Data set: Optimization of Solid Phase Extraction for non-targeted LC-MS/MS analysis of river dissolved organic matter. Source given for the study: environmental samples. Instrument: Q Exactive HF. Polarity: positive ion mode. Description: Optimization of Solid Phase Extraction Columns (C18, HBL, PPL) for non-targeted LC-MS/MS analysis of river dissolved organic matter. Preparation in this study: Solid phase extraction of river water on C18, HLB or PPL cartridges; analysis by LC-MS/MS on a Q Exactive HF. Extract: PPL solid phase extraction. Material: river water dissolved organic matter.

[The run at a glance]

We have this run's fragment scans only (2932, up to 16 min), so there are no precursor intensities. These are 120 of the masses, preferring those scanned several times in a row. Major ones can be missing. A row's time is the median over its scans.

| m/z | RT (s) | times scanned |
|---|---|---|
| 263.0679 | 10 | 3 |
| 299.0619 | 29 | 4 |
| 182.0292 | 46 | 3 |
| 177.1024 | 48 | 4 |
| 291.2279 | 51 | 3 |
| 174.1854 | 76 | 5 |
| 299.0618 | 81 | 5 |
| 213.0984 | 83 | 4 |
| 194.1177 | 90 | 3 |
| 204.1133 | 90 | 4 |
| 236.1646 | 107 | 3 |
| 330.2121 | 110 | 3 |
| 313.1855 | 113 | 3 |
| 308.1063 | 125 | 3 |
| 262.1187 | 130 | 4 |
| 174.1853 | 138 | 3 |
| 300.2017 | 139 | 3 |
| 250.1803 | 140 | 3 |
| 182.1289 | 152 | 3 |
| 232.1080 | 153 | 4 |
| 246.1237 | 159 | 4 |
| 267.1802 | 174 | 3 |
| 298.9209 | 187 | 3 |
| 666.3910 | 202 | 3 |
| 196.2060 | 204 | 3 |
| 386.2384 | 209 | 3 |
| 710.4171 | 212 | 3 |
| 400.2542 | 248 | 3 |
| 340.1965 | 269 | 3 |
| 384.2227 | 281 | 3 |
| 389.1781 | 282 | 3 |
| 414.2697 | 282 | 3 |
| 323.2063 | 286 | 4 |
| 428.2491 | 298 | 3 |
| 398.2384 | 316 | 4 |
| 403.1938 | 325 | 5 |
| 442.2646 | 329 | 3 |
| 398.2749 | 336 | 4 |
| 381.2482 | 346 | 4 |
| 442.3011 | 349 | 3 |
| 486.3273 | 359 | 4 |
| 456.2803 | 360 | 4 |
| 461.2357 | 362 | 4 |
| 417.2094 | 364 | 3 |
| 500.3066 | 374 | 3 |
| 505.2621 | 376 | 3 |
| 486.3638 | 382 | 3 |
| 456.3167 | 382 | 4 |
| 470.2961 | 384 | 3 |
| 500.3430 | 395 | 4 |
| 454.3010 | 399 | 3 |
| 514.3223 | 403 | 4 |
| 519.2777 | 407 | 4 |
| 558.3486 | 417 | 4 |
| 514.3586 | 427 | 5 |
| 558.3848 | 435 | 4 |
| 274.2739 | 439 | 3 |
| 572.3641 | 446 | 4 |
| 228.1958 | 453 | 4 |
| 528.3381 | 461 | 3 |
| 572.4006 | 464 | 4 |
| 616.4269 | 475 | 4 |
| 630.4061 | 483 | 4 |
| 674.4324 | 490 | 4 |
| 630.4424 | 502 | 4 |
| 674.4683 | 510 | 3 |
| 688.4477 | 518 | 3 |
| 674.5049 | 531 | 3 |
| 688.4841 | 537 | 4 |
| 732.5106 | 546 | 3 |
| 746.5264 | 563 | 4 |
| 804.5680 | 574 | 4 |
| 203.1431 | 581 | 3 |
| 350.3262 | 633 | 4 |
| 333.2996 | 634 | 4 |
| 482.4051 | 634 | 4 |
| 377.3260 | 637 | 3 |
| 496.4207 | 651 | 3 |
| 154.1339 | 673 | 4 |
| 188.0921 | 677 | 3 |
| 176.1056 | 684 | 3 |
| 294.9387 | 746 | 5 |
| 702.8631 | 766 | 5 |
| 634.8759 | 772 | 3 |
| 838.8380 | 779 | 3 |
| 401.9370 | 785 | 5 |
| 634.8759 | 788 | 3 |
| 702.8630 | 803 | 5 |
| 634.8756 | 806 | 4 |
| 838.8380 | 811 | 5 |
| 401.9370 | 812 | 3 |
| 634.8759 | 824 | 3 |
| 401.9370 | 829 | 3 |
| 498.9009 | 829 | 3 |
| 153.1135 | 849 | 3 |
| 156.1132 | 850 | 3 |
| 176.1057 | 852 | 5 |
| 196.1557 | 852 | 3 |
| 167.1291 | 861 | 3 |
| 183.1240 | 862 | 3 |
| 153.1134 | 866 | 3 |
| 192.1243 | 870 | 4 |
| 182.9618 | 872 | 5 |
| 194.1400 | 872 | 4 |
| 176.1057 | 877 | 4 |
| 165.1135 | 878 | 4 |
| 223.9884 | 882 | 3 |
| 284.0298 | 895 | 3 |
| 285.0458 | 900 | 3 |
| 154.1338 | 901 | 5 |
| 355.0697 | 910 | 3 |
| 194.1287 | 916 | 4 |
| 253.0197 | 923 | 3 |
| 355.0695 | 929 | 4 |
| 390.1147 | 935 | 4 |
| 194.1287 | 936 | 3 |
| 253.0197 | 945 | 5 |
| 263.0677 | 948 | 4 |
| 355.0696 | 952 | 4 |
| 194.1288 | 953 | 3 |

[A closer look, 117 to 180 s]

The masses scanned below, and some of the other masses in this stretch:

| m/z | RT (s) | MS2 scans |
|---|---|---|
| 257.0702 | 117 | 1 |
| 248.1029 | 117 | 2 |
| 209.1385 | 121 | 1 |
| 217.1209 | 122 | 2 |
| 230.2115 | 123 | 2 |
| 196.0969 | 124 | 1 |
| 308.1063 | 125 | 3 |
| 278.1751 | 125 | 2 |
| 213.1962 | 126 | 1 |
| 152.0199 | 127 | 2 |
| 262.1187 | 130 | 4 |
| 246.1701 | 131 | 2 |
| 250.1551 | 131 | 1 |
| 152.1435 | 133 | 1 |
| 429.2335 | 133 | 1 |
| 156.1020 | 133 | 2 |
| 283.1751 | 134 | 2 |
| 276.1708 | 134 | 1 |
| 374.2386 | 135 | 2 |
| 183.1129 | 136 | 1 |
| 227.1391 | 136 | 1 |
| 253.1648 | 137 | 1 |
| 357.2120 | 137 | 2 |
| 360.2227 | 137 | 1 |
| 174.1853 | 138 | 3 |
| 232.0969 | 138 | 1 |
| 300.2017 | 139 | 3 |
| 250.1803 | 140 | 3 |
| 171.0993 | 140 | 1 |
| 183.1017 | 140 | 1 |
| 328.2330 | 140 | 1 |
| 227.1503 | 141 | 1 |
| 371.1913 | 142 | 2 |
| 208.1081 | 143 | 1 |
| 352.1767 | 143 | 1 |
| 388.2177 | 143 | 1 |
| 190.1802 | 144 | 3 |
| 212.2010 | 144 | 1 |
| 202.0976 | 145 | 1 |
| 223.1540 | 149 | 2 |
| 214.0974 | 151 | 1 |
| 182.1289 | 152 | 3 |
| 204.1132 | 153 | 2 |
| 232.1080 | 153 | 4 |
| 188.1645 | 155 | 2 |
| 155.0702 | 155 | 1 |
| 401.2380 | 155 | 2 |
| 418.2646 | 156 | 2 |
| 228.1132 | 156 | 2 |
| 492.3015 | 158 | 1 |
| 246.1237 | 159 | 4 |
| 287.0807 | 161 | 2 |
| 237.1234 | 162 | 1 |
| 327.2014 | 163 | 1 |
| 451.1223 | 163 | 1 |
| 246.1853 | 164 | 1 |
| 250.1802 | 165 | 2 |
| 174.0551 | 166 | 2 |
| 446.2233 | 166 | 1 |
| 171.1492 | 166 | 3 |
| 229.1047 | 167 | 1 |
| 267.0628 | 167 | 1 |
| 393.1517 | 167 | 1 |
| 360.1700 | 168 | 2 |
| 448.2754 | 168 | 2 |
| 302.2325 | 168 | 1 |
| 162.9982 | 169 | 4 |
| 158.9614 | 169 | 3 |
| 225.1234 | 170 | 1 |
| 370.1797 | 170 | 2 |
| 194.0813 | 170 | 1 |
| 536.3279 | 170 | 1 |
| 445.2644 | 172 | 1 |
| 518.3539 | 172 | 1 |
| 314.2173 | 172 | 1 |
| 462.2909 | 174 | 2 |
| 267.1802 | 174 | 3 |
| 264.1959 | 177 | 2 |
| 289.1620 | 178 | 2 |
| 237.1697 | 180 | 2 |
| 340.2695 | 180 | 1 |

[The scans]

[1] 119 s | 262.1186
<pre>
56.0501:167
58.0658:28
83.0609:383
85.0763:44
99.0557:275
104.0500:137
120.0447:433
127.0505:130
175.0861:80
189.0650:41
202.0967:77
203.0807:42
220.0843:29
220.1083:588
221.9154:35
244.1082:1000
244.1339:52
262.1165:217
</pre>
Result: C13H16N3O3+; most likely C13H15N3O3 as [M+H]+. No structure assigned. (p = 0.98). Likely class: Azoles.
Ranked candidates for C13H15N3O3 [M+H]+: CC(=O)Nc1c(C)n(C)n(-c2cccc(O)c2)c1=O (in silico) (0.12); CC(=O)Nc1c(C)n(C)n(-c2ccccc2O)c1=O (in silico) (0.05); none of these (0.83)

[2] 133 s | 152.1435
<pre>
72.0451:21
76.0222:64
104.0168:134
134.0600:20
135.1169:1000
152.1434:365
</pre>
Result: The ion is C10H18N+. (p = 1.00)

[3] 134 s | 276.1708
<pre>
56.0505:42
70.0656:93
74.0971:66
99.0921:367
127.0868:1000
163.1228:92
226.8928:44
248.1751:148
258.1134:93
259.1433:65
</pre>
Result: C15H22N3O2+; most likely C15H21N3O2 as [M+H]+. No structure assigned. (p = 0.99)

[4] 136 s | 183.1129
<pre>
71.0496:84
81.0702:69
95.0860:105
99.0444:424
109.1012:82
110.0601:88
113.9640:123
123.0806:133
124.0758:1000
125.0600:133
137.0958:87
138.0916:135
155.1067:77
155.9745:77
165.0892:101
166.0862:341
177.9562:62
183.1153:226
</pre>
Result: The ion is C9H15N2O2+. (p = 0.99)

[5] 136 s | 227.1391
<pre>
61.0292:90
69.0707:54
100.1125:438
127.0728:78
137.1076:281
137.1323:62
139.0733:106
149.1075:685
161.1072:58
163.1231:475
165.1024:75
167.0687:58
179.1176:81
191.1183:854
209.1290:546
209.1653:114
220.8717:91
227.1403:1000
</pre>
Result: C11H19N2O3+; most likely C11H18N2O3 as [M+H]+. No structure assigned. (p = 0.95)

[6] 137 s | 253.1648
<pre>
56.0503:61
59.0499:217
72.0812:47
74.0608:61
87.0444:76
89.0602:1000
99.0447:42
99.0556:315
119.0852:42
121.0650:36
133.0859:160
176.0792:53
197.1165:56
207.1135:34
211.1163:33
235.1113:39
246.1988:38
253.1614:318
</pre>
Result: C11H25O6+; most likely C11H24O6 as [M+H]+. No structure assigned. (p = 0.94). Likely class: Organooxygen compounds.
Ranked candidates for C11H24O6 [M+H]+: 2,5,8,11,14-Pentaoxahexadecan-16-ol, COCCOCCOCCOCCOCCO (0.06); OCCCOCCOCCOCCOCCO (in silico) (0.04); none of these (0.90)

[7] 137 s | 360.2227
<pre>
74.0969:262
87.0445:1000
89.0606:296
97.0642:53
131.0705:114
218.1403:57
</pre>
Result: By mass alone: 131.0705 C6H11O3+, 87.0445 C4H7O2+, 74.0969 C4H12N+. No confident formula. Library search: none.

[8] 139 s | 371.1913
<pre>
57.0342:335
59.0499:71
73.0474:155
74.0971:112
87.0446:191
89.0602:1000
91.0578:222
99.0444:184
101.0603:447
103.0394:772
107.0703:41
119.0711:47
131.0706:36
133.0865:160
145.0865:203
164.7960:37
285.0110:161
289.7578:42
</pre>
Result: C15H31O10+; most likely C15H30O10 as [M+H]+. No structure assigned. (p = 0.98)

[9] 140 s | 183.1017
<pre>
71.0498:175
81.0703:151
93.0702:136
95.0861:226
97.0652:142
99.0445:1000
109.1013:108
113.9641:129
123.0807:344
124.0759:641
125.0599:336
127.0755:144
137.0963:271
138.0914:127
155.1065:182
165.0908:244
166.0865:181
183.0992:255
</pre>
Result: The ion is C10H15O3+. (p = 1.00)

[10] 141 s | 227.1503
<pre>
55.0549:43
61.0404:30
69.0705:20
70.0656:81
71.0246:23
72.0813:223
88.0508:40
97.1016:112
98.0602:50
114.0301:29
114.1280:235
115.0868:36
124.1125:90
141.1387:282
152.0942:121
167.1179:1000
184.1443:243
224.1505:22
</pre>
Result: C10H19N4O2+; most likely C10H18N4O2 as [M+H]+. No structure assigned. (p = 0.95)

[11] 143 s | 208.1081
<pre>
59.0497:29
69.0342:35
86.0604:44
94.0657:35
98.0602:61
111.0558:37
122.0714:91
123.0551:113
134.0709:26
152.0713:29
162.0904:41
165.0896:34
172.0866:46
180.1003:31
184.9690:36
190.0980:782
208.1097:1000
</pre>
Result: The ion is C10H14N3O2+. (p = 0.99)

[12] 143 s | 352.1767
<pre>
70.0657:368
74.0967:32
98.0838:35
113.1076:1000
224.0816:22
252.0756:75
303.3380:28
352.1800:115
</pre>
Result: Putatively pirenzepine (C19H21N5O2, [M+H]+): CN1CCN(CC(=O)N2c3ccccc3C(=O)Nc3cccnc32)CC1. Compound class: Organoheterocyclic compounds > Benzodiazepines.

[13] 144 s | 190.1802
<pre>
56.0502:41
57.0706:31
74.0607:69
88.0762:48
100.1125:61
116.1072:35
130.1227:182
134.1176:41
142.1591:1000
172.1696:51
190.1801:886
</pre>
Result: C10H24NO2+; most likely C10H23NO2 as [M+H]+. No structure assigned. (p = 0.78). Likely class: Organonitrogen compounds.
Ranked candidates for C10H23NO2 [M+H]+: N-butyl-N-(2-hydroxyethyl)butan-1-amine oxide, CCCC[N+]([O-])(CCO)CCCC (in silico) (0.08); 2-(dibutylamino)ethane-1,1-diol, CCCCN(CCCC)CC(O)O (0.04); none of these (0.88)

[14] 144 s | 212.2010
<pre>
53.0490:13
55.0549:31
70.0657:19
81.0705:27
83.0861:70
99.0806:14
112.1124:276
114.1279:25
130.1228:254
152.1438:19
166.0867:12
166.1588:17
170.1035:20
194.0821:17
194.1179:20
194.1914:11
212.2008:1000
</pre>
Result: C13H26NO+; most likely C13H25NO as [M+H]+. No structure assigned. (p = 0.94).
Ranked candidates for C13H25NO [M+H]+: N-cyclohexyl-N-methylcyclohexanamine oxide, C[N+]([O-])(C1CCCCC1)C1CCCCC1 (in silico) (0.09); 2-[cyclohexyl(methyl)amino]cyclohexan-1-ol, CN(C1CCCCC1)C1CCCCC1O (0.07); none of these (0.84)

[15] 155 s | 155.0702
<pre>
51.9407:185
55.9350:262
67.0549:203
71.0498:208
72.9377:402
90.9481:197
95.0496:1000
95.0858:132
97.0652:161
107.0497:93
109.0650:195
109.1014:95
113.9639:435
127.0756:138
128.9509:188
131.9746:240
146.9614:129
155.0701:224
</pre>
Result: Mass differences fit CO to 127.0756, CH2O2 to 109.0650, C2H4O2 to 95.0496. C8H11O3+; most likely C8H10O3 as [M+H]+. No structure assigned. (p = 0.71)

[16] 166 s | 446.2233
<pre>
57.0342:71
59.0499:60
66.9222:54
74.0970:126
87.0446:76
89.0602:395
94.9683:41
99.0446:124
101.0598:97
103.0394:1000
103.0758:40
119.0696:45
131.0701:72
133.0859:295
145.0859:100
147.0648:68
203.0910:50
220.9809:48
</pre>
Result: Ion formula probably C17H36NO12+. (p = 0.68)

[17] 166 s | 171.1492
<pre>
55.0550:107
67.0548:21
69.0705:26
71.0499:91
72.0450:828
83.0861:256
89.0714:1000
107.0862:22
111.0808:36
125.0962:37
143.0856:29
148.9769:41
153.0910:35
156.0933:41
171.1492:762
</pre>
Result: C9H19N2O+; most likely C9H18N2O as [M+H]+. No structure assigned. (p = 0.89).
Ranked candidates for C9H18N2O [M+H]+: 3-Cyclohexyl-1,1-dimethylurea, CN(C)C(=O)NC1CCCCC1 (0.23); none of these (0.77)

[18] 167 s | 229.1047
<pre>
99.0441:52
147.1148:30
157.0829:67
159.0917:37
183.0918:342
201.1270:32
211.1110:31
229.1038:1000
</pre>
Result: Ion formula probably C9H18NaO5+. This scan alone may not settle the call.

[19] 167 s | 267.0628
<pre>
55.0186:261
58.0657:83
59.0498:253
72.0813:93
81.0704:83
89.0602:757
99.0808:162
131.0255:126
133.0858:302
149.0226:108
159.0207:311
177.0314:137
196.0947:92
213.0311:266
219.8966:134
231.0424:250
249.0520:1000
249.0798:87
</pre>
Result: Mass differences fit H2O to 249.0520, 2 H2O to 231.0424, 3 H2O to 213.0311. Ion formula probably C9H16O7P+. This ion alone may not settle the call. (p = 0.75)

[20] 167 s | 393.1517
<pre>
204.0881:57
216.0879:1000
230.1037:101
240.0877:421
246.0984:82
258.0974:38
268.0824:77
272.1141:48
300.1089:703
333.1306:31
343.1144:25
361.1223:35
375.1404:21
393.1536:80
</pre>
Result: [M+H]+ of C16H20N6O6; best candidate, uncertain: COC(=O)NC(C(=O)OC)C(O)Cc1c(C)nc2n(C)c3nc[nH]c3c(=O)n12. (p = 0.67).
Ranked candidates for C16H20N6O6 [M+H]+: COC(=O)NC(C(=O)OC)C(O)Cc1c(C)nc2n(C)c3nc[nH]c3c(=O)n12 (0.67); COC(=O)NC(CC(O)c1c(C)nc2n(C)c3nc[nH]c3c(=O)n12)C(=O)OC (in silico) (0.03); none of these (0.30)

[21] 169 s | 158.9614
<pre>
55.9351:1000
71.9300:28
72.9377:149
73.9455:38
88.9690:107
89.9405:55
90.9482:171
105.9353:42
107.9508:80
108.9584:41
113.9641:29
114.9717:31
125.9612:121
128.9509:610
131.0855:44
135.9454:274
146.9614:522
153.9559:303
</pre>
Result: Likely salt cluster ion. (p = 0.80)

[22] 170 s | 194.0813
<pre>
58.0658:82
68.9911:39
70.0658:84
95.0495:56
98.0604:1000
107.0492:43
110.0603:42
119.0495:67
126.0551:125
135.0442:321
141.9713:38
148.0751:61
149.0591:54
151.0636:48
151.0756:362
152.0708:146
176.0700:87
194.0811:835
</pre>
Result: Mass differences fit C2H2O to 152.0708, HNCO to 151.0756. [M+H]+ of C10H11NO3; best candidate, uncertain: 1-[2-(furan-2-yl)-2-oxoethyl]pyrrolidin-2-one, O=C(CN1CCCC1=O)c1ccco1. (p = 0.52).
Ranked candidates for C10H11NO3 [M+H]+: 1-[2-(furan-2-yl)-2-oxoethyl]pyrrolidin-2-one, O=C(CN1CCCC1=O)c1ccco1 (0.52); none of these (0.48)

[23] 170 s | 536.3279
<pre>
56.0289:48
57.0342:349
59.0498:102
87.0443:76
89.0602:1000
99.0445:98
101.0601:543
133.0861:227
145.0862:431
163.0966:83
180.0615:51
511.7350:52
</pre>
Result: C22H50NO13+; most likely C22H46O13 as [M+NH4]+. No structure assigned. (p = 0.86).
Ranked candidates for C22H46O13 [M+NH4]+: OCCOCCOCCOCCOCC(O)COCC(O)COCCOCCOCCOCCO (in silico) (0.09); OCCOCCOCCOCC(O)COCCOCCOCC(O)COCCOCCOCCO (in silico) (0.05); OCCOCC(COCCO)(COCCO)COCC(COCCO)(COCCO)COCCO (0.03); none of these (0.83)

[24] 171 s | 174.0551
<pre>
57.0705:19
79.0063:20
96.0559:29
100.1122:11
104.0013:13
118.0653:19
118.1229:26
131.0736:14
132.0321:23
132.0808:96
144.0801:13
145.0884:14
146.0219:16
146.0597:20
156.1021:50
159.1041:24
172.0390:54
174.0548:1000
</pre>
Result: Mass differences fit CO to 146.0597. Ion formula probably C10H8NO2+. This spectrum alone may not be enough to confirm it.

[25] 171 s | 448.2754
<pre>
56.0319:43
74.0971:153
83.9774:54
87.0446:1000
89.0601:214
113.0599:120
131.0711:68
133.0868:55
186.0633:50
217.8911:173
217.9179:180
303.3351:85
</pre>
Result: C18H42NO11+; most likely C18H38O11 as [M+NH4]+. No structure assigned. This scan alone may not settle the call. (p = 0.90)

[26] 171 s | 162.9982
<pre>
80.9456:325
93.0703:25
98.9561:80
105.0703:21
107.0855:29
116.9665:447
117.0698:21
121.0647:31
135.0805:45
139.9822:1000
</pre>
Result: Likely inorganic or metal-containing ion. (p = 0.80)

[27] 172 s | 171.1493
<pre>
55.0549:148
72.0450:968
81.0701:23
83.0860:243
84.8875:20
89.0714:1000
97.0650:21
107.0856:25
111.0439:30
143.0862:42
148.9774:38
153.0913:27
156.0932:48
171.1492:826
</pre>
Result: C9H19N2O+; most likely C9H18N2O as [M+H]+. No structure assigned. (p = 0.90).
Ranked candidates for C9H18N2O [M+H]+: 3-Cyclohexyl-1,1-dimethylurea, CN(C)C(=O)NC1CCCCC1 (0.24); none of these (0.76)

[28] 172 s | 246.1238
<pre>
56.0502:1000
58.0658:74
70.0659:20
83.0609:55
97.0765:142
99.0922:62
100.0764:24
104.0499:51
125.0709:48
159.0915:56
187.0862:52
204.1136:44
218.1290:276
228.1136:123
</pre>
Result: Mass differences fit H2O to 228.1136, CO to 218.1290. [M+H]+ of C13H15N3O2; best candidate, uncertain: Cc1c(N(C)C=O)c(=O)n(-c2ccccc2)n1C. (p = 0.63). Likely class: Azoles.
Ranked candidates for C13H15N3O2 [M+H]+: Cc1c(N(C)C=O)c(=O)n(-c2ccccc2)n1C (0.63); CN(C)c1c(C=O)n(C)n(-c2ccccc2)c1=O (0.03); none of these (0.34)

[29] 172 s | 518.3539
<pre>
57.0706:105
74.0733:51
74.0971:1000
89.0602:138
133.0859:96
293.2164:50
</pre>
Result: By mass alone: 133.0859 C6H13O3+, 89.0602 C4H9O2+. No confident formula. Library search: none.

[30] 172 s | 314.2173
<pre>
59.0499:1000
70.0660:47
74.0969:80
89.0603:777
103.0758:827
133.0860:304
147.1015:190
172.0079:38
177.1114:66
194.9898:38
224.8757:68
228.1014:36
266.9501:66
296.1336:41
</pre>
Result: Likely hexaethylene glycol monomethyl ether, COCCOCCOCCOCCOCCOCCO (C13H28O7, [M+NH4]+). (p = 0.77). Likely class: Organooxygen compounds.
Ranked candidates for C13H28O7 [M+NH4]+: hexaethylene glycol monomethyl ether, COCCOCCOCCOCCOCCOCCO (0.77); none of these (0.23)

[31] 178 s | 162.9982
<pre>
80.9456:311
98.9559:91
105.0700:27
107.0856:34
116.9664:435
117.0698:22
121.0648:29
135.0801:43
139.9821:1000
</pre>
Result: Likely inorganic or metal-containing ion. (p = 0.80)

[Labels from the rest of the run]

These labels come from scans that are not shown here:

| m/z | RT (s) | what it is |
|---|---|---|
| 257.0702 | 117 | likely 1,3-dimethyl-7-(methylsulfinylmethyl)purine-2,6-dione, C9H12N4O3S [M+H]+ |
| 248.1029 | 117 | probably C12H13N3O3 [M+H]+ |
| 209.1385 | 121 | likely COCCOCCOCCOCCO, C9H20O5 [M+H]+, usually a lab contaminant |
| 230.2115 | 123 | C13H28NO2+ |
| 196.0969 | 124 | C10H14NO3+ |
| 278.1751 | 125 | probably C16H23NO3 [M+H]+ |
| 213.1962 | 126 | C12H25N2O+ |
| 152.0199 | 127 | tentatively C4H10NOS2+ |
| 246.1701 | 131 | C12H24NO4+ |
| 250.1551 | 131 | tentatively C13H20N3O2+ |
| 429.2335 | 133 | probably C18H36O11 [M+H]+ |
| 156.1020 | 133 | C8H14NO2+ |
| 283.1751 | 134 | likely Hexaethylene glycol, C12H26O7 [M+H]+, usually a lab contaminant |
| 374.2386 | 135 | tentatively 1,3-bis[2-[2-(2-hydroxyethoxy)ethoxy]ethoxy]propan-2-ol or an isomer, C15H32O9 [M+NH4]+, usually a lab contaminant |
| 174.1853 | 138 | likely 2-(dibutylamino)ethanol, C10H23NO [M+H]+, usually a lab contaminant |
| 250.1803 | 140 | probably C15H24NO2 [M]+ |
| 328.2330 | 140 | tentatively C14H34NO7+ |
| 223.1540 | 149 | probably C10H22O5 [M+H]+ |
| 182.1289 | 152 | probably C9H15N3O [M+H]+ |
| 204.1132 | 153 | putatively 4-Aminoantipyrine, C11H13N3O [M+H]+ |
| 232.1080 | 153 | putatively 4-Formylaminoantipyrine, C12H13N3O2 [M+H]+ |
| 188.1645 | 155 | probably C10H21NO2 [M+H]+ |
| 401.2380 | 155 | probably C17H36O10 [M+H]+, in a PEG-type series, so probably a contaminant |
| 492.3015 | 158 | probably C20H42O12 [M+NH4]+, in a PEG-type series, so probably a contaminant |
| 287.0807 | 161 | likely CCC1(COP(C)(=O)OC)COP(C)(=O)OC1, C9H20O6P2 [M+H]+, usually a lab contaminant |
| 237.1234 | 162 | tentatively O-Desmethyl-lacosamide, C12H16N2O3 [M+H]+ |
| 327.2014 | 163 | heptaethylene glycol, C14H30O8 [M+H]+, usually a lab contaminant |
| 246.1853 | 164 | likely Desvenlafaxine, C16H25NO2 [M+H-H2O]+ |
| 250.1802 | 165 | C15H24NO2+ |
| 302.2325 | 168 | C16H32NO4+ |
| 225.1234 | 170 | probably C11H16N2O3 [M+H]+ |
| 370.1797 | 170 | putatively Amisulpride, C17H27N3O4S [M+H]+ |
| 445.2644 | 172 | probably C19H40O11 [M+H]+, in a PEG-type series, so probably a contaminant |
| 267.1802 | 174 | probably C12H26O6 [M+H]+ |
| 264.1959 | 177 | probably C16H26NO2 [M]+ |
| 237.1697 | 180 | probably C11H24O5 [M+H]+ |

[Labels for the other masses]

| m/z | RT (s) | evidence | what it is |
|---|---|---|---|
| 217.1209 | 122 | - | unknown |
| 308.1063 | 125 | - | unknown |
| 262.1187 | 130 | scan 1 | probably C13H15N3O3 [M+H]+ |
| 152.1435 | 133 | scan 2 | C10H18N+ |
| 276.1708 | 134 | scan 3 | probably C15H21N3O2 [M+H]+ |
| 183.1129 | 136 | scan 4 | C9H15N2O2+ |
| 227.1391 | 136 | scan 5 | probably C11H18N2O3 [M+H]+ |
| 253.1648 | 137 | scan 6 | probably C11H24O6 [M+H]+ |
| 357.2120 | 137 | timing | probably [M+H]+ of the molecule that gives 374.2386 (C15H32O9), usually a lab contaminant |
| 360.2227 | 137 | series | probably an ethoxylated polymer, one of a series 44.026 Da apart in neutral mass |
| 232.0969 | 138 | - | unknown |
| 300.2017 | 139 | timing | probably [M+NH4]+ of the molecule that gives 283.1751 (likely Hexaethylene glycol), usually a lab contaminant |
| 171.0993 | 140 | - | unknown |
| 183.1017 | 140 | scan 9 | C10H15O3+ |
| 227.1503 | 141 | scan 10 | probably C10H18N4O2 [M+H]+ |
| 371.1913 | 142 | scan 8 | probably C15H30O10 [M+H]+ |
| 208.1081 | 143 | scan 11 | C10H14N3O2+ |
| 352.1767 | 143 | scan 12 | putatively pirenzepine, C19H21N5O2 [M+H]+ |
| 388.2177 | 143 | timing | probably [M+NH4]+ of the molecule that gives 371.1913 (C15H30O10) |
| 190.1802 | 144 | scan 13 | probably C10H23NO2 [M+H]+ |
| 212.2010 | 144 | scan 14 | probably C13H25NO [M+H]+ |
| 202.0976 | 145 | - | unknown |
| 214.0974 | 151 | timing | probably [M+H-H2O]+ of the molecule that gives 232.1080 (putatively 4-Formylaminoantipyrine) |
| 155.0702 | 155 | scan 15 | probably C8H10O3 [M+H]+ |
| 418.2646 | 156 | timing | probably [M+NH4]+ of the molecule that gives 401.2380 (C17H36O10), in a PEG-type series, so probably a contaminant |
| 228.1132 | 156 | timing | probably [M+H-H2O]+ of the molecule that gives 246.1237 (tentatively Cc1c(N(C)C=O)c(=O)n(-c2ccccc2)n1C) |
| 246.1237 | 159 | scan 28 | tentatively Cc1c(N(C)C=O)c(=O)n(-c2ccccc2)n1C, C13H15N3O2 [M+H]+ |
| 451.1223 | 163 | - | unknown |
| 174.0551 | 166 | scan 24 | tentatively C10H8NO2+ |
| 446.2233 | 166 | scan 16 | tentatively C17H36NO12+ |
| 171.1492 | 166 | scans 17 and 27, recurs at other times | probably C9H18N2O [M+H]+ (perhaps background, or a peak's tail) |
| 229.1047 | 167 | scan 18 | tentatively C9H18NaO5+ |
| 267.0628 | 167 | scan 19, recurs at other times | tentatively C9H16O7P+ (perhaps background, or a peak's tail) |
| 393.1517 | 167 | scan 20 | tentatively COC(=O)NC(C(=O)OC)C(O)Cc1c(C)nc2n(C)c3nc[nH]c3c(=O)n12, C16H20N6O6 [M+H]+ |
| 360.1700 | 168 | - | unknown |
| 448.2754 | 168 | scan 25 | probably C18H38O11 [M+NH4]+, in a PEG-type series, so probably a contaminant |
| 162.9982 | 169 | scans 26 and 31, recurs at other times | probably an inorganic or metal-containing ion (perhaps background, or a peak's tail) |
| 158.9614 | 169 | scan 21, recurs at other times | probably a salt cluster ion (perhaps background, or a peak's tail) |
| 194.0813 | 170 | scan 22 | tentatively 1-[2-(furan-2-yl)-2-oxoethyl]pyrrolidin-2-one, C10H11NO3 [M+H]+ |
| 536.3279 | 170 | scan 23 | probably C22H46O13 [M+NH4]+, in a PEG-type series, so probably a contaminant |
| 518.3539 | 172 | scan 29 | unknown |
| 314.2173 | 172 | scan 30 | likely hexaethylene glycol monomethyl ether, C13H28O7 [M+NH4]+, usually a lab contaminant |
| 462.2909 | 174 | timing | probably [M+NH4]+ of the molecule that gives 445.2644 (C19H40O11), in a PEG-type series, so probably a contaminant |
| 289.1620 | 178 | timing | probably [M+Na]+ of the molecule that gives 267.1802 (C12H26O6) |
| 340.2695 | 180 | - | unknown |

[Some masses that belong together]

- At 134 s, 2 masses probably come from one molecule, likely Hexaethylene glycol (C12H26O7), usually a lab contaminant: 283.1751 [M+H]+ and 300.2017 [M+NH4]+.
- At 135 s, 2 masses probably come from one molecule, tentatively 1,3-bis[2-[2-(2-hydroxyethoxy)ethoxy]ethoxy]propan-2-ol or an isomer (C15H32O9), usually a lab contaminant: 374.2386 [M+NH4]+ and 357.2120 [M+H]+.
- At 142 s, 2 masses probably come from one molecule, C15H30O10: 371.1913 [M+H]+ and 388.2177 [M+NH4]+.
- At 153 s, 2 masses probably come from one molecule, putatively 4-Formylaminoantipyrine (C12H13N3O2): 232.1080 [M+H]+ and 214.0974 [M+H-H2O]+.
- At 155 s, 2 masses probably come from one molecule, C17H36O10, in a PEG-type series, so probably a contaminant: 401.2380 [M+H]+ and 418.2646 [M+NH4]+.
- At 159 s, 2 masses probably come from one molecule, tentatively Cc1c(N(C)C=O)c(=O)n(-c2ccccc2)n1C (C13H15N3O2): 246.1237 [M+H]+ and 228.1132 [M+H-H2O]+.
- At 172 s, 2 masses probably come from one molecule, C19H40O11, in a PEG-type series, so probably a contaminant: 445.2644 [M+H]+ and 462.2909 [M+NH4]+.
- At 174 s, 2 masses probably come from one molecule, C12H26O6: 267.1802 [M+H]+ and 289.1620 [M+Na]+.